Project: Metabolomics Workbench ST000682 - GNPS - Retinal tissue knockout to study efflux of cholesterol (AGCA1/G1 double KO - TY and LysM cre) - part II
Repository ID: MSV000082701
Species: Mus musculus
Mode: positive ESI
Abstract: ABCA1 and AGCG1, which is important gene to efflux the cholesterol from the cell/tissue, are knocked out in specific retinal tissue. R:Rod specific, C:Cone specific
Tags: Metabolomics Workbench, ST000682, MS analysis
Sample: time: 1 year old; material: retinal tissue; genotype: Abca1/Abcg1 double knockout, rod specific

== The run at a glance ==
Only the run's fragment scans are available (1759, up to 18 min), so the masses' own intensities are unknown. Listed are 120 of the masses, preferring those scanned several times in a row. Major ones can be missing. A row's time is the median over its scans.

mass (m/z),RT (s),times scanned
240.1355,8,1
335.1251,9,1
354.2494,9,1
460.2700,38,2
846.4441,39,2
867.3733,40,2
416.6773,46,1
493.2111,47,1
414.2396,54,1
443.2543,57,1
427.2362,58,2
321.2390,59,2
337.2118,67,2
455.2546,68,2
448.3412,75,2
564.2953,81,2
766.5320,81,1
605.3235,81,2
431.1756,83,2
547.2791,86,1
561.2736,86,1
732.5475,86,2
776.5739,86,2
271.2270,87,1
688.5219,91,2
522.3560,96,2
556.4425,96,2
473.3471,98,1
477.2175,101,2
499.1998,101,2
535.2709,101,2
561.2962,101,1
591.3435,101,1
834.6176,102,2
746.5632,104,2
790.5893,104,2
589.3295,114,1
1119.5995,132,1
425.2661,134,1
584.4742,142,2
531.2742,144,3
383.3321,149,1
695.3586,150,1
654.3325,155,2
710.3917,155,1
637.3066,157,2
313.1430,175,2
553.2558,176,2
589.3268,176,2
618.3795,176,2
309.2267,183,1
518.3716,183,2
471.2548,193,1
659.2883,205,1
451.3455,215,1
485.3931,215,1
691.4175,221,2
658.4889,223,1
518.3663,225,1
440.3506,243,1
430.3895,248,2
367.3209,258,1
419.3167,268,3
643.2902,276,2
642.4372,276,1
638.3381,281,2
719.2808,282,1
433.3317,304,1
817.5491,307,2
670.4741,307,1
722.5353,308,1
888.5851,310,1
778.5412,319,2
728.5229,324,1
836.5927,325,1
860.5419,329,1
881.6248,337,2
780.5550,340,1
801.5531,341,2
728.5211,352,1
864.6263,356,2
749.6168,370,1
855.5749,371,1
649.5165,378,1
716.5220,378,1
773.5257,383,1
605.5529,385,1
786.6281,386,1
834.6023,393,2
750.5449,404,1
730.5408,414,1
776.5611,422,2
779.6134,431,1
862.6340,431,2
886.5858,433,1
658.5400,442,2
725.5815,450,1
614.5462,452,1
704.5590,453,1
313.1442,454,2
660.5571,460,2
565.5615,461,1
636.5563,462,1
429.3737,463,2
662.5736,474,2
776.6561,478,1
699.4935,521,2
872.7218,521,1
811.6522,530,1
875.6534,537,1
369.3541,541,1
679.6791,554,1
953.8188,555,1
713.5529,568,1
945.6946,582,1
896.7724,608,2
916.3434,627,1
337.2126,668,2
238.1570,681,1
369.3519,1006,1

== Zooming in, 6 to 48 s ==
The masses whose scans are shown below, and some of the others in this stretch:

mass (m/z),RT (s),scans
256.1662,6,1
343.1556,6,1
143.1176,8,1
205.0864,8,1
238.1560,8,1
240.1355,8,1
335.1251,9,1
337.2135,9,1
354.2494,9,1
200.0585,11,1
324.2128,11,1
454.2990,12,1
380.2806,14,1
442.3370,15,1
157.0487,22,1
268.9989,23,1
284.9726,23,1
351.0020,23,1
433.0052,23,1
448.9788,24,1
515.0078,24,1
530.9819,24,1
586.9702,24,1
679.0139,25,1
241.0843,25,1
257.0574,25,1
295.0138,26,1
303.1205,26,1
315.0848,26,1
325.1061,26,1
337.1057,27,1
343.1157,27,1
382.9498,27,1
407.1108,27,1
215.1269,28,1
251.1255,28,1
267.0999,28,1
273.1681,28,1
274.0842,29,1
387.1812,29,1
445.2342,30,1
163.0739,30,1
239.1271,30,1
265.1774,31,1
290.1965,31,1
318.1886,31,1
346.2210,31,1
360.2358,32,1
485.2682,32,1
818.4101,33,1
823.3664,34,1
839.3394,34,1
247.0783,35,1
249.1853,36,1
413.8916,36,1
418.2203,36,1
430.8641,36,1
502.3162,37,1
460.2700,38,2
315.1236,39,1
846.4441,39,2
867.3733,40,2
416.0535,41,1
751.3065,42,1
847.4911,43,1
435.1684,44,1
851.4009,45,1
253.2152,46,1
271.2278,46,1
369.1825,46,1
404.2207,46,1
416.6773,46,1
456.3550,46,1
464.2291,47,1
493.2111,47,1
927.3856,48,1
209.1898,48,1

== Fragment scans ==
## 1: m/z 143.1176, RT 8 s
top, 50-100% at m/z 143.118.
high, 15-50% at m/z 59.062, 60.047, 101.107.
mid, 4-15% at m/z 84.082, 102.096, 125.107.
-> Best ion formula, uncertain: C7H15N2O+. This spectrum alone may not be enough to confirm it.

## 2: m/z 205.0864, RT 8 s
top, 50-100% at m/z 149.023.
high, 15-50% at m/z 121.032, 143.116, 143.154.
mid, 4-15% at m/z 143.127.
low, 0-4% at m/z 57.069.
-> [M+H-H2O]+ of C12H14O4; probably Monobutyl phthalate, CCCCOC(=O)c1ccccc1C(=O)O or a near isomer. Estimated probability 0.75. Class: Benzene and substituted derivatives.
Chance of each structure for C12H14O4 [M+H-H2O]+: Monobutyl phthalate, CCCCOC(=O)c1ccccc1C(=O)O, p=45%; other, p=55%
Peak formulas, by exact mass: m/z 149.023 C8H5O3+

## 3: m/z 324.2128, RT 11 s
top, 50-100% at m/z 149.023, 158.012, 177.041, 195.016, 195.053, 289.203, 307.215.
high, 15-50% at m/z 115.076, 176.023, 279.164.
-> Low-mass fragments fit 115.076 C6H11O2+.

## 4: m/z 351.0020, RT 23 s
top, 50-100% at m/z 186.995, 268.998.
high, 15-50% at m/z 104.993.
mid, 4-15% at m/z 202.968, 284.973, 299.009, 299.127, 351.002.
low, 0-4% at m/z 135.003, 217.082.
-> Probably not a sample metabolite as such: salt cluster ion, C8H12O8Na5+. Estimated probability 0.88.

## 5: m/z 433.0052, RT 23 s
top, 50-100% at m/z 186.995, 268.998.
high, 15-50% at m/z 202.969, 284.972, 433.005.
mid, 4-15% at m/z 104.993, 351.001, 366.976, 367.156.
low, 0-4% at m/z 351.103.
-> Probably not a sample metabolite as such: salt cluster ion, C10H15O10Na6+. Estimated probability 0.83.

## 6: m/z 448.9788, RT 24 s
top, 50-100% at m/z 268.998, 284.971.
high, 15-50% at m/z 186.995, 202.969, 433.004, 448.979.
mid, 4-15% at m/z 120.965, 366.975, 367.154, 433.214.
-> Reads as inorganic or metal-containing ion. Estimated probability 0.80.

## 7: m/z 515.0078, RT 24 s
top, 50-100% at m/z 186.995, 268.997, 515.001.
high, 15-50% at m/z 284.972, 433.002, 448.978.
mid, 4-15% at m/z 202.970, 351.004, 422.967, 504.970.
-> Probably not a sample metabolite as such: salt cluster ion, C12H18O12Na7+. Estimated probability 0.92.

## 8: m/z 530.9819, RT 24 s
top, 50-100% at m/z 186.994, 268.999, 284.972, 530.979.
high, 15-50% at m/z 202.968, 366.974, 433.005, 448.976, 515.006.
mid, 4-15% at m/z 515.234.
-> Reads as inorganic or metal-containing ion. Estimated probability 0.80.

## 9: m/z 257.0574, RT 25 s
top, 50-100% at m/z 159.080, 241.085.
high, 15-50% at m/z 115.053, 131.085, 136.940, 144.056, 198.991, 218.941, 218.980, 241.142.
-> Neutral losses: H3PO4 to 159.080. Low-mass fragments fit 144.056 C8H6N3+, 131.085 C10H11+.

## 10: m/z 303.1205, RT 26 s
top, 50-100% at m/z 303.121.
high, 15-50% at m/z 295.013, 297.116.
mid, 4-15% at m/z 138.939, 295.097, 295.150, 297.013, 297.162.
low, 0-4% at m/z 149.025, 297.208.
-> The ion is C15H20NaO5+. Another ion of the same compound would help confirm this.

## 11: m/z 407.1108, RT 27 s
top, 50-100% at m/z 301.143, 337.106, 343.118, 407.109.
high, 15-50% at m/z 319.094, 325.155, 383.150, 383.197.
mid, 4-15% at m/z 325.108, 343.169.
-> Best ion formula, uncertain: C21H20NaO7+.

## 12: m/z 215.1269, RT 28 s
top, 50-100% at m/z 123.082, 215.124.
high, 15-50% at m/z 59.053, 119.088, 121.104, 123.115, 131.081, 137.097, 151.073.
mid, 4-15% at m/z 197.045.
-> Low-mass fragments fit 137.097 C9H13O+.

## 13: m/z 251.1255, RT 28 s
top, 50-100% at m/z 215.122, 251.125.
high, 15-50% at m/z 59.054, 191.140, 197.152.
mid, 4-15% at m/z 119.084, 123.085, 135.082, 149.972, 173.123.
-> Neutral losses: C5H8O4 to 119.084.

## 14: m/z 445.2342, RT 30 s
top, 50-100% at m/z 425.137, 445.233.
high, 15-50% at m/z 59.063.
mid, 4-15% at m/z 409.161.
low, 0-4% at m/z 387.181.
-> The ion is C24H33N2O6+. Another ion of the same compound would help confirm this. Some main peaks are unassigned, so the spectrum may be mixed.

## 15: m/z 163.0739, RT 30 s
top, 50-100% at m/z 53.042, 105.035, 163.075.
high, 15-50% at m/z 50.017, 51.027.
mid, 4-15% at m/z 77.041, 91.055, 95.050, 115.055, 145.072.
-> Low-mass fragments fit 95.050 C6H7O+, 91.055 C7H7+.

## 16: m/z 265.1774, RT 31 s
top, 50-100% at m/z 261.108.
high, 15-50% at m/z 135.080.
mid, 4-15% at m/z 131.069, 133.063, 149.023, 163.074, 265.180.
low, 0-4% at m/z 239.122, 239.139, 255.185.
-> Best ion formula, uncertain: C14H26NaO3+. Another ion of the same compound would help confirm this. Some main peaks are unassigned, so the spectrum may be mixed.

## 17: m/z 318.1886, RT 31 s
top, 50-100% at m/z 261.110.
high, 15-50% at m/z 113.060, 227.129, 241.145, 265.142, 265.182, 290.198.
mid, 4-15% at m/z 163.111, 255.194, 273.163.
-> Low-mass fragments fit 113.060 C6H9O2+.

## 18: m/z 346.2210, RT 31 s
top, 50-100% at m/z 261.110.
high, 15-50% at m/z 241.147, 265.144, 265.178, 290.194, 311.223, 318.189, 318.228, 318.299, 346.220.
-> Neutral losses: C2H4 to 318.189.

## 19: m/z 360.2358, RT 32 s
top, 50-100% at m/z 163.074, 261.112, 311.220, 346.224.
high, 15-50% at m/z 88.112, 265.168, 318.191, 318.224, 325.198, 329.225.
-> Neutral losses: H2O + NH3 to 325.198. Low-mass fragments fit 88.112 C5H14N+.

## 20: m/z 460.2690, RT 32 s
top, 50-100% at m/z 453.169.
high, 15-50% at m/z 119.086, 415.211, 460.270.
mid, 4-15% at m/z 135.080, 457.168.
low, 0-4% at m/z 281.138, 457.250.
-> Neutral losses: C2H7N to 415.211. Low-mass fragments fit 119.086 C9H11+.

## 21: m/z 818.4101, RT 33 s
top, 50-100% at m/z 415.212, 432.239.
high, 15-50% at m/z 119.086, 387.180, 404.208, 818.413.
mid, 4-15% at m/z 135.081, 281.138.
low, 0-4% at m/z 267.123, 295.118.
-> Low-mass fragments fit 135.081 C9H11O+, 119.086 C9H11+.

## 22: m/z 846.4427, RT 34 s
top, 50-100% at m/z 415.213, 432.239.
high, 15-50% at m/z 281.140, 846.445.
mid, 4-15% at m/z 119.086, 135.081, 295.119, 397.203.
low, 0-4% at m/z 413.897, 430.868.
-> Low-mass fragments fit 135.081 C9H11O+, 119.086 C9H11+.

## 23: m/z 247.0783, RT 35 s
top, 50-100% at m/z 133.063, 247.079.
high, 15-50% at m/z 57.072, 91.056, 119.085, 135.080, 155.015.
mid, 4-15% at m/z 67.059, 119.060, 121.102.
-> Best ion formula, uncertain: C14H15O2S+. A better scan would help confirm this.

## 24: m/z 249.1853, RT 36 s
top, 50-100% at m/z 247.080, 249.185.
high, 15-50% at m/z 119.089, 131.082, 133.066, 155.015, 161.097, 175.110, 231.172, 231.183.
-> Best ion formula, uncertain: C16H25O2+.

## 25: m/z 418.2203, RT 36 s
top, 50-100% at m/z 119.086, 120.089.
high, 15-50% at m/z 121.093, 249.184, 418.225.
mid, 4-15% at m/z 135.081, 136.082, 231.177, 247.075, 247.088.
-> Low-mass fragments fit 135.081 C9H11O+, 119.086 C9H11+.

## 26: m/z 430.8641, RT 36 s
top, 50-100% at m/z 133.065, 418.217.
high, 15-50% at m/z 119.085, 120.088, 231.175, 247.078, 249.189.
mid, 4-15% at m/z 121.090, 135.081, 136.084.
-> Low-mass fragments fit 135.081 C9H11O+, 119.085 C9H11+.

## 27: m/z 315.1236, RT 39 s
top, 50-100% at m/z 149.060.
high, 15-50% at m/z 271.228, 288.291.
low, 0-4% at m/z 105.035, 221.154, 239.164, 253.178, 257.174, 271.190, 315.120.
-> Tentatively Diethylene glycol dibenzoate, O=C(OCCOCCOC(=O)c1ccccc1)c1ccccc1 (C18H18O5, [M+H]+). Estimated probability 0.51.
Chance of each structure for C18H18O5 [M+H]+: Diethylene glycol dibenzoate, O=C(OCCOCCOC(=O)c1ccccc1)c1ccccc1, p=51%; other, p=49%
Peak formulas, by exact mass: m/z 315.120 precursor; m/z 149.060 C9H9O2+

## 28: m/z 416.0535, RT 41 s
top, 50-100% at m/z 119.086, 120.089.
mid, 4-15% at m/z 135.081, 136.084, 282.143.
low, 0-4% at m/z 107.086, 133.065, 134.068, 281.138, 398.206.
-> Low-mass fragments fit 135.081 C9H11O+, 119.086 C9H11+.

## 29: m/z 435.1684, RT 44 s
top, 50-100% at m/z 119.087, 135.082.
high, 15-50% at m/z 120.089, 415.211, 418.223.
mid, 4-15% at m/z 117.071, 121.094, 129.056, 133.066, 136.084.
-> Low-mass fragments fit 135.082 C9H11O+, 119.087 C9H11+, 117.071 C9H9+.

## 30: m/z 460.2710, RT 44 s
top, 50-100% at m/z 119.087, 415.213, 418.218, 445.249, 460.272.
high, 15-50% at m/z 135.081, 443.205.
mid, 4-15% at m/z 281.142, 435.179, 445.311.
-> Neutral losses: C2H7N to 415.213. Low-mass fragments fit 135.081 C9H11O+, 119.087 C9H11+.

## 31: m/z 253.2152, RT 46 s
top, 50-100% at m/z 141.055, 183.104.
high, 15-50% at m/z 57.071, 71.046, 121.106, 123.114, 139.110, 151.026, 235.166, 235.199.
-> Low-mass fragments fit 57.071 C4H9+.

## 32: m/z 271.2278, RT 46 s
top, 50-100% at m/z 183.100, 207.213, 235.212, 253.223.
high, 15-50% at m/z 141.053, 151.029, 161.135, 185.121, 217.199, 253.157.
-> Best ion formula, uncertain: C16H31O3+. A better scan would help confirm this. Some main peaks are unassigned, so the spectrum may be mixed.

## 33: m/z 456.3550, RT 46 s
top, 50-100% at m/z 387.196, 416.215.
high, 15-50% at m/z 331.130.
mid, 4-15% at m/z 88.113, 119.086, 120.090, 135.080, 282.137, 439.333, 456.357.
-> Low-mass fragments fit 119.086 C9H11+, 88.113 C5H14N+.

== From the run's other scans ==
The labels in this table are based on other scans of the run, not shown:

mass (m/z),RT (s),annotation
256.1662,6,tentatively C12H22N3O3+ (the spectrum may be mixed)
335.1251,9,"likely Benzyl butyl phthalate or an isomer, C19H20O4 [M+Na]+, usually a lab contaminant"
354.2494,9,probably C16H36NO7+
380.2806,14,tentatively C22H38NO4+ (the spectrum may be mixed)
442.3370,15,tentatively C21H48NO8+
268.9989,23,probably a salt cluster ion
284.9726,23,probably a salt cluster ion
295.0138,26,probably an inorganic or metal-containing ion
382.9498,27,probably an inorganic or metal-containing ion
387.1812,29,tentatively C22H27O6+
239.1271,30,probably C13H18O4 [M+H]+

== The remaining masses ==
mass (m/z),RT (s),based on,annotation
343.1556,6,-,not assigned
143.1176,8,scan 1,tentatively C7H15N2O+
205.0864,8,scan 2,"likely Monobutyl phthalate or an isomer, C12H14O4 [M+H-H2O]+, usually a lab contaminant"
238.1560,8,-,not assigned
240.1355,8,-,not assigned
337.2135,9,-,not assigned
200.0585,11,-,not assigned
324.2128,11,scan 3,not assigned
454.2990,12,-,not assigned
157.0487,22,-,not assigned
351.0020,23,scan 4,probably a salt cluster ion
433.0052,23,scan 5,probably a salt cluster ion
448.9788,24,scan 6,probably an inorganic or metal-containing ion
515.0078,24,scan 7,probably a salt cluster ion
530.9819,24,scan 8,probably an inorganic or metal-containing ion
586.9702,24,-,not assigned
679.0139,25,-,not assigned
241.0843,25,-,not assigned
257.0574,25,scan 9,not assigned
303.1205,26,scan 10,probably C15H20NaO5+
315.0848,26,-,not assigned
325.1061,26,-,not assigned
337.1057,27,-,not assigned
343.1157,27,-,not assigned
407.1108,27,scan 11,tentatively C21H20NaO7+
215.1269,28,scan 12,not assigned
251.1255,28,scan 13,not assigned
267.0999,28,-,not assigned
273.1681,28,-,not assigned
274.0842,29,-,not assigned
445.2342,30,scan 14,probably C24H33N2O6+ (the spectrum may be mixed)
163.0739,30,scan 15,not assigned
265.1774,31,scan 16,tentatively C14H26NaO3+ (the spectrum may be mixed)
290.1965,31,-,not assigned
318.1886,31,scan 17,not assigned
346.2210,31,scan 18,not assigned
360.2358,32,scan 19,not assigned
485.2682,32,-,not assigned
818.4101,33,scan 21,not assigned
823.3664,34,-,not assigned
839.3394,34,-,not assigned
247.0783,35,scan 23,tentatively C14H15O2S+
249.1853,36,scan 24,tentatively C16H25O2+
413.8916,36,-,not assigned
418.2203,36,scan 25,not assigned
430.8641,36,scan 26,not assigned
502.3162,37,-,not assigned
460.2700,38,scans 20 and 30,not assigned
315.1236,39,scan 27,"tentatively Diethylene glycol dibenzoate, C18H18O5 [M+H]+, usually a lab contaminant"
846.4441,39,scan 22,not assigned
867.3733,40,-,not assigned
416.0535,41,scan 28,not assigned
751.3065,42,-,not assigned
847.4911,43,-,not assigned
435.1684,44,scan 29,not assigned
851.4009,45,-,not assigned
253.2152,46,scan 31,not assigned
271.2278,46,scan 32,tentatively C16H31O3+ (the spectrum may be mixed)
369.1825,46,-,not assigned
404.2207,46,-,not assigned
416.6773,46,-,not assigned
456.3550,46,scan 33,not assigned
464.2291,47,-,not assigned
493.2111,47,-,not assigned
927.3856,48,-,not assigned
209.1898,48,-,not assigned